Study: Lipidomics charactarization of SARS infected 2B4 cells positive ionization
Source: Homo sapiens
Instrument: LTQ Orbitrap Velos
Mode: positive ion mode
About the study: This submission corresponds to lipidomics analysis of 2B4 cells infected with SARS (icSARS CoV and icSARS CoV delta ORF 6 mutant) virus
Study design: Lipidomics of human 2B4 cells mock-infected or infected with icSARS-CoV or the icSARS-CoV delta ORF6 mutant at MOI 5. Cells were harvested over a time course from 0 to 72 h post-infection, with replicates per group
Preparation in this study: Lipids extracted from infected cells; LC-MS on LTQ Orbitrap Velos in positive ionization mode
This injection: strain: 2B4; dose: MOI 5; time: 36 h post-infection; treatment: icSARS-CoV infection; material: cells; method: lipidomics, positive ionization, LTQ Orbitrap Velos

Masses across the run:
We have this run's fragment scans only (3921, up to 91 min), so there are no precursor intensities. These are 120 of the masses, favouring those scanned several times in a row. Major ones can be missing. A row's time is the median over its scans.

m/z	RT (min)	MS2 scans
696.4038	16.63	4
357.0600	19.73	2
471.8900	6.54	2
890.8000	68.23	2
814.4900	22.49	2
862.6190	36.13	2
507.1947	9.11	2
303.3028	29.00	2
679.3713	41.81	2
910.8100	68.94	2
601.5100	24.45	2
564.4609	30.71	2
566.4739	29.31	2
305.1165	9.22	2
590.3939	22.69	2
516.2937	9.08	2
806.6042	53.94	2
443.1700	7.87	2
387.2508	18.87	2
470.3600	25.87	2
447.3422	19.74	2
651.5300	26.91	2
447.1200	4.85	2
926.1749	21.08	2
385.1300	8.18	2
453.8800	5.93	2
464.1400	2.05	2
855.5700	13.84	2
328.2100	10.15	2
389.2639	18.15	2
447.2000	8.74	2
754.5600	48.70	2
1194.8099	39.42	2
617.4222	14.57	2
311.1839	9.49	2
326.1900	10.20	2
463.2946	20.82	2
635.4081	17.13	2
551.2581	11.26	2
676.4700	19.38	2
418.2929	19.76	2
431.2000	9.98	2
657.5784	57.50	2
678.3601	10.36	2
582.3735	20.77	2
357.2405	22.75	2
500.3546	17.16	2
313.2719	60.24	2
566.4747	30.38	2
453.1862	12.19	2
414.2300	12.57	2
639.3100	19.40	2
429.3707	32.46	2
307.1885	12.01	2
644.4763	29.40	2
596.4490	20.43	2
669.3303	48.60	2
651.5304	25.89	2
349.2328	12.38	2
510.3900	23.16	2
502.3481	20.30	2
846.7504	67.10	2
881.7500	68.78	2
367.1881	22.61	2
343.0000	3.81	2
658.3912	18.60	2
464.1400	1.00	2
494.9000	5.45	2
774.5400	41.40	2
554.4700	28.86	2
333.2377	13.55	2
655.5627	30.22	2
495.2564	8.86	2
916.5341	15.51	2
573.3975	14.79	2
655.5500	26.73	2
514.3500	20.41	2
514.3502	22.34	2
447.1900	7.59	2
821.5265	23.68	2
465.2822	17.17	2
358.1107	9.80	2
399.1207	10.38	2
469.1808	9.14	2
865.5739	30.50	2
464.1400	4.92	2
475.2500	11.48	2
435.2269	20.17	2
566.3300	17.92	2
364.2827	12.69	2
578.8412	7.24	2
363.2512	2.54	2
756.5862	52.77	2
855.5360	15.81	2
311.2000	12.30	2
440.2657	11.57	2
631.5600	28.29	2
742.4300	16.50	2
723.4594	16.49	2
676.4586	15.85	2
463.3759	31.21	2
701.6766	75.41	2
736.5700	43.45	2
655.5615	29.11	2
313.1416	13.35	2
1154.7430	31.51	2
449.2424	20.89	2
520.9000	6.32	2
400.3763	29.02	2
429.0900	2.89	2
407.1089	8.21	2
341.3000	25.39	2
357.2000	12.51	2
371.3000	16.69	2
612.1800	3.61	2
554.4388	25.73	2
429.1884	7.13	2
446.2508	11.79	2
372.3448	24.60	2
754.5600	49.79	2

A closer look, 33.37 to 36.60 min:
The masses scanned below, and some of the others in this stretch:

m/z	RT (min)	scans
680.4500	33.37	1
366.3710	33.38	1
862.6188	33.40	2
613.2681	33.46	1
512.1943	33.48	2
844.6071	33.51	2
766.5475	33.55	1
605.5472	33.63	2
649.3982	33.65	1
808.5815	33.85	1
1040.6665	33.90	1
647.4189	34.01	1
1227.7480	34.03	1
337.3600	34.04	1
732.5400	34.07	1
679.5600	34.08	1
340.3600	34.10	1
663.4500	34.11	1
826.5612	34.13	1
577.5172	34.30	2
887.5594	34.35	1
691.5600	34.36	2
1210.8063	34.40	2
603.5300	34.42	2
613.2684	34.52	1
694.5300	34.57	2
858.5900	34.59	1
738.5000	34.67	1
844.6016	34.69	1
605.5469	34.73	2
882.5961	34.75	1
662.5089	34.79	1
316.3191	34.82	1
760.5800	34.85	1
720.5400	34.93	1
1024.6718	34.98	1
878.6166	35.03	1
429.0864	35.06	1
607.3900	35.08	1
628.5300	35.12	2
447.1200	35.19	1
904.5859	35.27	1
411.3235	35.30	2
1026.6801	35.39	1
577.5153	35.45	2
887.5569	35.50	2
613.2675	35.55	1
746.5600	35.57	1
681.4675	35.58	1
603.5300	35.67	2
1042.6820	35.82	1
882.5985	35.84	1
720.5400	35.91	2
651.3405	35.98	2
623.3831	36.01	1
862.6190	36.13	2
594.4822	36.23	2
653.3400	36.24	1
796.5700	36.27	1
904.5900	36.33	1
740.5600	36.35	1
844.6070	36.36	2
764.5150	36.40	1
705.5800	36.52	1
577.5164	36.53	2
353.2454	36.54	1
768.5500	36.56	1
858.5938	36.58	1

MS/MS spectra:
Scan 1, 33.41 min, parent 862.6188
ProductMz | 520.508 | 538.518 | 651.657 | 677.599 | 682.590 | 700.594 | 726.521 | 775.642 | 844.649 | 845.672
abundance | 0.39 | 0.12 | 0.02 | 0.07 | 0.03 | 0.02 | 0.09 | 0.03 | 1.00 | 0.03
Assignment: Tentative composition C46H88NO13+. A better scan would help confirm this. Some main peaks are unassigned, so the spectrum may be mixed.

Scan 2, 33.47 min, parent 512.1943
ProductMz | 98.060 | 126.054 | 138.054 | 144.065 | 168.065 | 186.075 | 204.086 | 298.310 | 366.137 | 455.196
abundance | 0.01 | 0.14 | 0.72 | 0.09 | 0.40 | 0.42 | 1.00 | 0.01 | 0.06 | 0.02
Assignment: [M+H-H2O]+ of C20H35NO15; a weak lead is globo-H, CC(=O)NC1C(O)OC(CO)C(O)C1OC1OC(CO)C(O)C(O)C1OC1OC(C)C(O)C(O)C1O or something close to it. Confidence 0.52. Likely class: Organooxygen compounds.
Fragment ions:
m/z 366.137 C14H24NO10+
m/z 204.086 C8H14NO5+
m/z 186.075 C8H12NO4+
m/z 168.065 C8H10NO3+
m/z 144.065 C6H10NO3+
m/z 138.054 C7H8NO2+
m/z 126.054 C6H8NO2+
Candidates for C20H35NO15 [M+H-H2O]+, with the chance of each:
globo-H, CC(=O)NC1C(O)OC(CO)C(O)C1OC1OC(CO)C(O)C(O)C1OC1OC(C)C(O)C(O)C1O: 0.27
Glycan Le-X Trisaccharide, CC(=O)NC1C(O)OC(CO)C(OC2OC(CO)C(O)C(O)C2O)C1OC1OC(C)C(O)C(O)C1O: 0.08
Glycan Le-A Trisaccharide, CC(=O)NC1C(O)OC(CO)C(OC2OC(C)C(O)C(O)C2O)C1OC1OC(CO)C(O)C(O)C1O: 0.06
none of these: 0.59

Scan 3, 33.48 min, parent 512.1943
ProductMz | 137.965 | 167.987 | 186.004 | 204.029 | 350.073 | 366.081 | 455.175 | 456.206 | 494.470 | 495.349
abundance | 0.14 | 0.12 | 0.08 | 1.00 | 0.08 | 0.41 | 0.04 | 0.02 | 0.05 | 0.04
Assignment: [M+H-H2O]+ of C20H35NO15; a weak lead is globo-H, CC(=O)NC1C(O)OC(CO)C(O)C1OC1OC(CO)C(O)C(O)C1OC1OC(C)C(O)C(O)C1O or something close to it. Confidence 0.52. Likely class: Organooxygen compounds. A better scan would help confirm this.
Fragment ions:
m/z 455.175 C18H31O13+ (C2H3NO lost)
m/z 204.029 C10H6NO4+
Candidates for C20H35NO15 [M+H-H2O]+, with the chance of each:
globo-H, CC(=O)NC1C(O)OC(CO)C(O)C1OC1OC(CO)C(O)C(O)C1OC1OC(C)C(O)C(O)C1O: 0.28
Glycan Le-X Trisaccharide, CC(=O)NC1C(O)OC(CO)C(OC2OC(CO)C(O)C(O)C2O)C1OC1OC(C)C(O)C(O)C1O: 0.07
Glycan Le-A Trisaccharide, CC(=O)NC1C(O)OC(CO)C(OC2OC(C)C(O)C(O)C2O)C1OC1OC(CO)C(O)C(O)C1O: 0.05
none of these: 0.60

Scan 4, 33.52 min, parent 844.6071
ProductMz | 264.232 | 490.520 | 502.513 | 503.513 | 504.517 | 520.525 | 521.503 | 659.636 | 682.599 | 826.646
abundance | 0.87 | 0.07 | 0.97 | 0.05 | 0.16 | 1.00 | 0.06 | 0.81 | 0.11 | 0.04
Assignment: Ion formula C46H86NO12+; adduct and structure open. A better scan would help confirm this.

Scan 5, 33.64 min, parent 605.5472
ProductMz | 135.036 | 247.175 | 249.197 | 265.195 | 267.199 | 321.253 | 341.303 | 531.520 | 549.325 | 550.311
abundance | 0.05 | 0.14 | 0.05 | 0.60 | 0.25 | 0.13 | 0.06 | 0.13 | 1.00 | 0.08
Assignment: Ion formula C39H73O4+; adduct and structure open. A better scan would help confirm this.

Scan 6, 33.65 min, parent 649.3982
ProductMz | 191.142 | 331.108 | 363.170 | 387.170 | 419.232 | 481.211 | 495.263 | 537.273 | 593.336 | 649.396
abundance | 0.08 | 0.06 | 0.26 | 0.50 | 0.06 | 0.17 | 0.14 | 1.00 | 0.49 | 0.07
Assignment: Mass differences fit C4H8 to 593.336. Ranked ion formulas (unconfirmed): C40H58O5P+ 0.47; C30H57N4O11+ 0.13.

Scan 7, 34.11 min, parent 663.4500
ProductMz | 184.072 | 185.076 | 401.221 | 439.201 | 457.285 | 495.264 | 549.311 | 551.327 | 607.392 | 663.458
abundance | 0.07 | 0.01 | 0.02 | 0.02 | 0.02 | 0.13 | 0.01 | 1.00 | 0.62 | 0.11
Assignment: [M+H]+ of C42H63O4P; probably Tris(2,4-di-tert-butylphenyl)phosphate, CC(C)(C)c1ccc(OP(=O)(Oc2ccc(C(C)(C)C)cc2C(C)(C)C)Oc2ccc(C(C)(C)C)cc2C(C)(C)C)c(C(C)(C)C)c1 or a near isomer. Confidence 0.77. Likely class: Organic phosphoric acids and derivatives.
Fragment ions:
m/z 663.458 precursor
m/z 551.327 C34H48O4P+
m/z 495.264 C30H40O4P+
Candidates for C42H63O4P [M+H]+, with the chance of each:
Tris(2,4-di-tert-butylphenyl)phosphate, CC(C)(C)c1ccc(OP(=O)(Oc2ccc(C(C)(C)C)cc2C(C)(C)C)Oc2ccc(C(C)(C)C)cc2C(C)(C)C)c(C(C)(C)C)c1: 0.38
none of these: 0.62

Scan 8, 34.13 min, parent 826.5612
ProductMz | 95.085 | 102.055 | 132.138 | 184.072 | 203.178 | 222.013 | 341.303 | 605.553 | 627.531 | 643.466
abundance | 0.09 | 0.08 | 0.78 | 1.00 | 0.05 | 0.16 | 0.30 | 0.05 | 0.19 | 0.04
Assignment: Low-mass fragments fit 132.138 C7H18NO+, 102.055 C4H8NO2+, 95.085 C7H11+.

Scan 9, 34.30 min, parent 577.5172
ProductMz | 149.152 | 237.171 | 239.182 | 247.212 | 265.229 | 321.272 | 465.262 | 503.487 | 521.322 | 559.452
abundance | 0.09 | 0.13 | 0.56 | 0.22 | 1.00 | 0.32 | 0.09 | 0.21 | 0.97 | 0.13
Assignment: Ion formula C37H69O4+; adduct and structure open. A better scan would help confirm this.

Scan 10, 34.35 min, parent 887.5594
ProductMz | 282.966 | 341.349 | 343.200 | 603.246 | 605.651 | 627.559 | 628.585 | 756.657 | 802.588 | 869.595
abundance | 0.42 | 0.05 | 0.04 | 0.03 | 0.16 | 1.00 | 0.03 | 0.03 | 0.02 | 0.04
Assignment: Likely the lipid PI 38:4 (C47H83O13P, [M+H]+). A better scan would help confirm this. Confidence 0.74.

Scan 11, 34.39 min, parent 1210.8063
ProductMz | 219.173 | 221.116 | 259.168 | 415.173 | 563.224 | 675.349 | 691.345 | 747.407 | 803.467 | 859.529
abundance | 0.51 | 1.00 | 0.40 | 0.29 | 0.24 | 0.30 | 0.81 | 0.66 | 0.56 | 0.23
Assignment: Tentative composition C61H109N11NaO12+. A better scan would help confirm this. Confidence 0.73.
Fragment ions:
m/z 259.168 C17H23O2+
m/z 221.116 C13H17O3+
m/z 219.173 C15H23O+
Candidates for C61H109N11O12 [M+Na]+, with the chance of each:
Cyclosporin B, CC=CCC(C)C(O)C1C(=O)NC(C)C(=O)N(C)CC(=O)N(C)C(CC(C)C)C(=O)NC(C(C)C)C(=O)N(C)C(CC(C)C)C(=O)NC(C)C(=O)NC(C)C(=O)N(C)C(CC(C)C)C(=O)N(C)C(CC(C)C)C(=O)N(C)C(C(C)C)C(=O)N1C: 0.06
Cyclosporin E, CC=CCC(C)C(O)C1C(=O)NC(CC)C(=O)N(C)CC(=O)N(C)C(CC(C)C)C(=O)NC(C(C)C)C(=O)N(C)C(CC(C)C)C(=O)NC(C)C(=O)NC(C)C(=O)N(C)C(CC(C)C)C(=O)N(C)C(CC(C)C)C(=O)NC(C(C)C)C(=O)N1C: 0.04
cyclosporin A metabolite M21, CC=CCC(C)C(O)C1C(=O)NC(CC)C(=O)N(C)CC(=O)NC(CC(C)C)C(=O)NC(C(C)C)C(=O)N(C)C(CC(C)C)C(=O)NC(C)C(=O)NC(C)C(=O)N(C)C(CC(C)C)C(=O)N(C)C(CC(C)C)C(=O)N(C)C(C(C)C)C(=O)N1C: 0.03
none of these: 0.87

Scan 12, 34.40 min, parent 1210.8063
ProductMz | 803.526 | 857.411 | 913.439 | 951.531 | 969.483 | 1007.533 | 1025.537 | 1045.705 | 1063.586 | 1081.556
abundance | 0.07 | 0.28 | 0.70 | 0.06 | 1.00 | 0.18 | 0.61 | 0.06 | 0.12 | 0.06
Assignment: C61H109N11NaO12+; most likely C61H109N11O12 as [M+Na]+. No structure assigned. Some main peaks are unassigned, so the spectrum may be mixed.

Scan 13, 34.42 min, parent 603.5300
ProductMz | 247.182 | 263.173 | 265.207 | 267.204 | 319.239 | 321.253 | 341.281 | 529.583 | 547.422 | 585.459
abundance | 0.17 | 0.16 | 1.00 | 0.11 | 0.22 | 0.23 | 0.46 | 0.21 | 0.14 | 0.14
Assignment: Ion formula C39H71O4+; adduct and structure open. A better scan would help confirm this. Some main peaks are unassigned, so the spectrum may be mixed.

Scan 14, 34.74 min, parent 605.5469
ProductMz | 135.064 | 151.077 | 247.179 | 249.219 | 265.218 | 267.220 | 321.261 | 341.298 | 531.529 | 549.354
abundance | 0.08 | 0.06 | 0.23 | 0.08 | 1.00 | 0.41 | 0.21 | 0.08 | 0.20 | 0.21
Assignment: Ion formula C39H73O4+; adduct and structure open. A better scan would help confirm this.

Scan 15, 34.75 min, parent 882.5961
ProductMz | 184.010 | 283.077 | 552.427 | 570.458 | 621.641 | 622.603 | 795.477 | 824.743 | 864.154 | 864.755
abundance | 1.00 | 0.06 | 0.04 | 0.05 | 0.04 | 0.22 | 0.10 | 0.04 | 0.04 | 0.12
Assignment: Tentative composition C52H85NO8P+.

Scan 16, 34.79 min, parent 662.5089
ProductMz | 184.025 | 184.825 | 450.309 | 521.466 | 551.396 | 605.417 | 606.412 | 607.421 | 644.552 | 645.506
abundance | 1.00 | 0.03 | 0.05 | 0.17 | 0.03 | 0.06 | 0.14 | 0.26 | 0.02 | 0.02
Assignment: Tentative composition C36H73NO7P+. A better scan would help confirm this.

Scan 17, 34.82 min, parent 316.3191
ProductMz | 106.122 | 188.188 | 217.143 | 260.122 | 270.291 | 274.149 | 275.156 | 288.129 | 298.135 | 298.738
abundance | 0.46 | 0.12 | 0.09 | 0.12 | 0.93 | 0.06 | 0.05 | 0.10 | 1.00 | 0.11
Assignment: Tentative composition C19H42NO2+.

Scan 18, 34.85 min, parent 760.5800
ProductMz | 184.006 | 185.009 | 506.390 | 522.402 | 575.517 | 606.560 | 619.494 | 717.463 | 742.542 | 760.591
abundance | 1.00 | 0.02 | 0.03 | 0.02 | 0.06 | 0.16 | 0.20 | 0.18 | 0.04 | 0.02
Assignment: Tentatively the lipid PC 34:1 (C42H83NO8P, [M]+). Confidence 0.60.
Fragment ions:
m/z 575.517 C41H67O+

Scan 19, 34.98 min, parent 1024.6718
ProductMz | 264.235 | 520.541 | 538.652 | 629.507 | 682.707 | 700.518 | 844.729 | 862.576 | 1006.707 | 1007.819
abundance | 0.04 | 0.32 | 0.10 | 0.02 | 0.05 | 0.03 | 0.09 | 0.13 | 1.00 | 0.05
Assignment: Tentative composition C52H98NO18+. A better scan would help confirm this. Some main peaks are unassigned, so the spectrum may be mixed.

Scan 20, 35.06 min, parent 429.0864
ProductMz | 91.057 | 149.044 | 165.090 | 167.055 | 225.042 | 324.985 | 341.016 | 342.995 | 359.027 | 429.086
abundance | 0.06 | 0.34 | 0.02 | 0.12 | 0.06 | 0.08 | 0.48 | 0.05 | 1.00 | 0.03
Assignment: Reads as siloxane background ion. Confidence 0.95.

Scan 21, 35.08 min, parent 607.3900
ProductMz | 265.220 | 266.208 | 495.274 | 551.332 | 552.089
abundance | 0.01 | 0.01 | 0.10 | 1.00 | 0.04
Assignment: Tentative composition C38H56O4P+. A better scan would help confirm this.

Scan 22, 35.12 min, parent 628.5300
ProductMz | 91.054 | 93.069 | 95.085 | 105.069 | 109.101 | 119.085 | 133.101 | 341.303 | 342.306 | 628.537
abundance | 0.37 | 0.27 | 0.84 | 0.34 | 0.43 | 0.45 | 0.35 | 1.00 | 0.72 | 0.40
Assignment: Low-mass fragments fit 133.101 C10H13+, 119.085 C9H11+, 109.101 C8H13+, 105.069 C8H9+, 95.085 C7H11+, 93.069 C7H9+, 91.054 C7H7+. Commonly read as 91.054 (benzyl or tropylium), though other structures fit.

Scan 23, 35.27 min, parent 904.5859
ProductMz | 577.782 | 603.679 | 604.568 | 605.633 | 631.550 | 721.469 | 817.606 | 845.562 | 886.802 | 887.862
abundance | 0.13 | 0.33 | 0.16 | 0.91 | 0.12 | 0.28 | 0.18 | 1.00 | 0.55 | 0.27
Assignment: Tentative composition C47H87NO13P+.

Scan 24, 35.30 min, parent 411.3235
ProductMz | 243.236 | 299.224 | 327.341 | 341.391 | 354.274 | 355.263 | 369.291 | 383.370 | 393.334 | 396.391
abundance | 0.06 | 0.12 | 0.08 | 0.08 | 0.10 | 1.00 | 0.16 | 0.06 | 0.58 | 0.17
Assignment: C28H43O2+; most likely C28H42O2 as [M+H]+. No structure assigned.

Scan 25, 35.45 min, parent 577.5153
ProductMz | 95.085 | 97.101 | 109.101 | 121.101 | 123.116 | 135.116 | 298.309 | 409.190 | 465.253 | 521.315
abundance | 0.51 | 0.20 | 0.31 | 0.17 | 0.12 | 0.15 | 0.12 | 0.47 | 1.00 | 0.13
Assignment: Tentative composition C37H69O4+. Some main peaks are unassigned, so the spectrum may be mixed.

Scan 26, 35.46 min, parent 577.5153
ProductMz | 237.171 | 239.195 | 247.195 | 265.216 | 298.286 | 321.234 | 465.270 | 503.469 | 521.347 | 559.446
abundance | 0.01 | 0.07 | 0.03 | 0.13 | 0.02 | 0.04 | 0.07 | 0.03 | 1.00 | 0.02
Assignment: Tentative composition C37H69O4+. A better scan would help confirm this. Some main peaks are unassigned, so the spectrum may be mixed.

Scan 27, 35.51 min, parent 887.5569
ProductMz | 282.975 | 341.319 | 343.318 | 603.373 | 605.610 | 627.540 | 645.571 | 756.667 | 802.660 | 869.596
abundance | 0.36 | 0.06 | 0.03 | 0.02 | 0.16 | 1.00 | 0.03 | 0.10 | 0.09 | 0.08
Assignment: Tentative composition C47H84O13P+. A better scan would help confirm this.

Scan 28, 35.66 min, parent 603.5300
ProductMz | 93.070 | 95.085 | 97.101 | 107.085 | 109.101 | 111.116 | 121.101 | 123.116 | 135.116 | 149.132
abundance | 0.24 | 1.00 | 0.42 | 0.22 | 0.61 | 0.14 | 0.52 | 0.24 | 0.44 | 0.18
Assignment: C39H71O4+; most likely C39H72O5 as [M+H-H2O]+. No structure assigned. Confidence 0.89. Likely class: Glycerolipids.
Fragment ions:
m/z 149.132 C11H17+
m/z 135.116 C10H15+
m/z 123.116 C9H15+
m/z 121.101 C9H13+
m/z 111.116 C8H15+
m/z 109.101 C8H13+
m/z 107.085 C8H11+
m/z 97.101 C7H13+
m/z 95.085 C7H11+
m/z 93.070 C7H9+

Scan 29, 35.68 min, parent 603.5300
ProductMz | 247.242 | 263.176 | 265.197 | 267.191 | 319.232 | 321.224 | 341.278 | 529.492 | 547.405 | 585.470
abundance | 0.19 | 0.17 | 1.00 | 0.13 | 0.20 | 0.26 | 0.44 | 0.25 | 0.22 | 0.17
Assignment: Ion formula C39H71O4+; adduct and structure open. A better scan would help confirm this.

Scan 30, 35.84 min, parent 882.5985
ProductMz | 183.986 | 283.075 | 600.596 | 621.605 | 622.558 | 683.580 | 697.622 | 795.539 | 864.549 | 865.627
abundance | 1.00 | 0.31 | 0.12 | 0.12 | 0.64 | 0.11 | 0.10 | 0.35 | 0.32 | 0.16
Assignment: Tentative composition C52H85NO8P+. A better scan would help confirm this.

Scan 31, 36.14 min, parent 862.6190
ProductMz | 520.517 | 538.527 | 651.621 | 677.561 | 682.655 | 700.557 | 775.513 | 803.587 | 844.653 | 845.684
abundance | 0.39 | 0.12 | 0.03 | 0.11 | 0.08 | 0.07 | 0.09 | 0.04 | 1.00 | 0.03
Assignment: Tentative composition C46H88NO13+. A better scan would help confirm this. Some main peaks are unassigned, so the spectrum may be mixed.

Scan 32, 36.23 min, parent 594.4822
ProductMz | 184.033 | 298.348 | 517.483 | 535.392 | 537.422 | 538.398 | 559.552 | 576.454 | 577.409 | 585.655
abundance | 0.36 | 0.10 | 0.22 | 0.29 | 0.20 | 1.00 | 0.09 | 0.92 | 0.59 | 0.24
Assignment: Ion formula C32H69NO6P+; adduct and structure open. A better scan would help confirm this.

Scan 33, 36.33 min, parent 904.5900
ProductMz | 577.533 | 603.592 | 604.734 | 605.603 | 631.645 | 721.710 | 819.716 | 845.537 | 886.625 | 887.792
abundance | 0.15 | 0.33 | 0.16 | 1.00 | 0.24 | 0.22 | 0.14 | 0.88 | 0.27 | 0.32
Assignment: Tentative composition C47H87NO13P+. A better scan would help confirm this.

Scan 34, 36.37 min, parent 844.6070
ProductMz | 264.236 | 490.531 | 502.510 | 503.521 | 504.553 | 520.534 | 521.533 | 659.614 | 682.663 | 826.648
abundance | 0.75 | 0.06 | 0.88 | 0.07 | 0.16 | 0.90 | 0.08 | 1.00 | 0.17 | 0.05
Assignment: Ion formula C46H86NO12+; adduct and structure open. A better scan would help confirm this.

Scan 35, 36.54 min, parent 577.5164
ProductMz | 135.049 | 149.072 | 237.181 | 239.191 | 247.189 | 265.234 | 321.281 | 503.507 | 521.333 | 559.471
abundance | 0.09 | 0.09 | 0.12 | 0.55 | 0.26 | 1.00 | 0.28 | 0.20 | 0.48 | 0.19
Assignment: Ion formula C37H69O4+; adduct and structure open. A better scan would help confirm this.

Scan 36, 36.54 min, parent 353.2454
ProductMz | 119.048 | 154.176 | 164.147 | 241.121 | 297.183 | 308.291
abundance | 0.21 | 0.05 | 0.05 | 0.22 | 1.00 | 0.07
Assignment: Ion formula C24H33O2+; adduct and structure open. Confidence 0.99.
Fragment ions:
m/z 297.183 C20H25O2+ (C4H8 lost)
m/z 241.121 C16H17O2+
m/z 119.048 C8H7O+

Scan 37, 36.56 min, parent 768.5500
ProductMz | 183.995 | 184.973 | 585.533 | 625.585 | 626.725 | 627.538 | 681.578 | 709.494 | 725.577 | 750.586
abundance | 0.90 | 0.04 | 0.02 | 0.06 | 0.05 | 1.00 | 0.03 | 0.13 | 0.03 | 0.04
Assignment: Ion formula C43H79NO8P+; adduct and structure open.

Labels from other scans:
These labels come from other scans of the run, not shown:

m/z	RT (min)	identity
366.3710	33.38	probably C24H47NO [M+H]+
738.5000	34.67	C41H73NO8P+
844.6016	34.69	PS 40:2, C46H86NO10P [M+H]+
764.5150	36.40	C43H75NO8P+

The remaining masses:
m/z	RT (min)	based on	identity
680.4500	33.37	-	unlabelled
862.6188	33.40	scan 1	tentatively C46H88NO13+ (the spectrum may be mixed)
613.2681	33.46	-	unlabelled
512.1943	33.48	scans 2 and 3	tentatively globo-H or an isomer, C20H35NO15 [M+H-H2O]+
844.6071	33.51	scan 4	probably C46H86NO12+
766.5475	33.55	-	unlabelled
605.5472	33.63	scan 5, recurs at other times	probably C39H73O4+ (perhaps background, or a peak's tail)
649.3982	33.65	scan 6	unlabelled
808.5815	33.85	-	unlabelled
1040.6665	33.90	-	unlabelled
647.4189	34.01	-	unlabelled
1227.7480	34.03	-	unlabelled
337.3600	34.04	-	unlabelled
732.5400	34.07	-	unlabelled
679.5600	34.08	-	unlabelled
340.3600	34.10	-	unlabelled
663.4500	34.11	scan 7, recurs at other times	likely Tris(2,4-di-tert-butylphenyl)phosphate or an isomer, C42H63O4P [M+H]+, usually a lab contaminant (perhaps background, or a peak's tail)
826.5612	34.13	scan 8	unlabelled
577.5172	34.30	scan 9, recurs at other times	probably C37H69O4+ (perhaps background, or a peak's tail)
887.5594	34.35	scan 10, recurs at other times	likely PI 38:4, C47H83O13P [M+H]+ (perhaps background, or a peak's tail)
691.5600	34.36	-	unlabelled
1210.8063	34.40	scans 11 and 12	probably C61H109N11O12 [M+Na]+ (the spectrum may be mixed)
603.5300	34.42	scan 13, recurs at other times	probably C39H71O4+ (the spectrum may be mixed) (perhaps background, or a peak's tail)
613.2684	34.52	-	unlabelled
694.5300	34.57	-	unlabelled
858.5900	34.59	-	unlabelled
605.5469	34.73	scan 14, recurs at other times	probably C39H73O4+ (perhaps background, or a peak's tail)
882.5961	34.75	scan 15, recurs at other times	tentatively C52H85NO8P+ (perhaps background, or a peak's tail)
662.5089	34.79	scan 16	tentatively C36H73NO7P+
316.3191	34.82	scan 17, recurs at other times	tentatively C19H42NO2+ (perhaps background, or a peak's tail)
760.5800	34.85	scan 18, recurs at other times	tentatively PC 34:1, C42H83NO8P [M]+ (perhaps background, or a peak's tail)
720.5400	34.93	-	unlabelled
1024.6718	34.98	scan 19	tentatively C52H98NO18+ (the spectrum may be mixed)
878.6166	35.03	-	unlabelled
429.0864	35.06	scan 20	probably a siloxane background ion
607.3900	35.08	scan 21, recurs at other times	tentatively C38H56O4P+ (perhaps background, or a peak's tail)
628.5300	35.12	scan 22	unlabelled
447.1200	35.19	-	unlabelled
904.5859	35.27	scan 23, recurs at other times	tentatively C47H87NO13P+ (perhaps background, or a peak's tail)
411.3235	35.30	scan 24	probably C28H42O2 [M+H]+
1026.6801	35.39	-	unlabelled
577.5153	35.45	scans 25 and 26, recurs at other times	tentatively C37H69O4+ (the spectrum may be mixed) (perhaps background, or a peak's tail)
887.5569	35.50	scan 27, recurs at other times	tentatively C47H84O13P+ (perhaps background, or a peak's tail)
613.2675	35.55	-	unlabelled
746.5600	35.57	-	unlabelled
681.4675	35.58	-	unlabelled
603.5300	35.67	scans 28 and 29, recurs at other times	probably C39H72O5 [M+H-H2O]+ (perhaps background, or a peak's tail)
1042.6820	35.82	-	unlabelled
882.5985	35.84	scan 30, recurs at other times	tentatively C52H85NO8P+ (perhaps background, or a peak's tail)
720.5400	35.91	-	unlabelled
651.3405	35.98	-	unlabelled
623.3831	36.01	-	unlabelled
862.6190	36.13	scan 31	tentatively C46H88NO13+ (the spectrum may be mixed)
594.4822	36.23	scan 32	probably C32H69NO6P+
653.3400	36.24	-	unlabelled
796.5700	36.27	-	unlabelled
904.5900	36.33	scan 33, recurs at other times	tentatively C47H87NO13P+ (perhaps background, or a peak's tail)
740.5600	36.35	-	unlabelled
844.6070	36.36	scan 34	probably C46H86NO12+
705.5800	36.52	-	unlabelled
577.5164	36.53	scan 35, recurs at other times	probably C37H69O4+ (perhaps background, or a peak's tail)
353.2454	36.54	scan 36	C24H33O2+
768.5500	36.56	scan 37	probably C43H79NO8P+
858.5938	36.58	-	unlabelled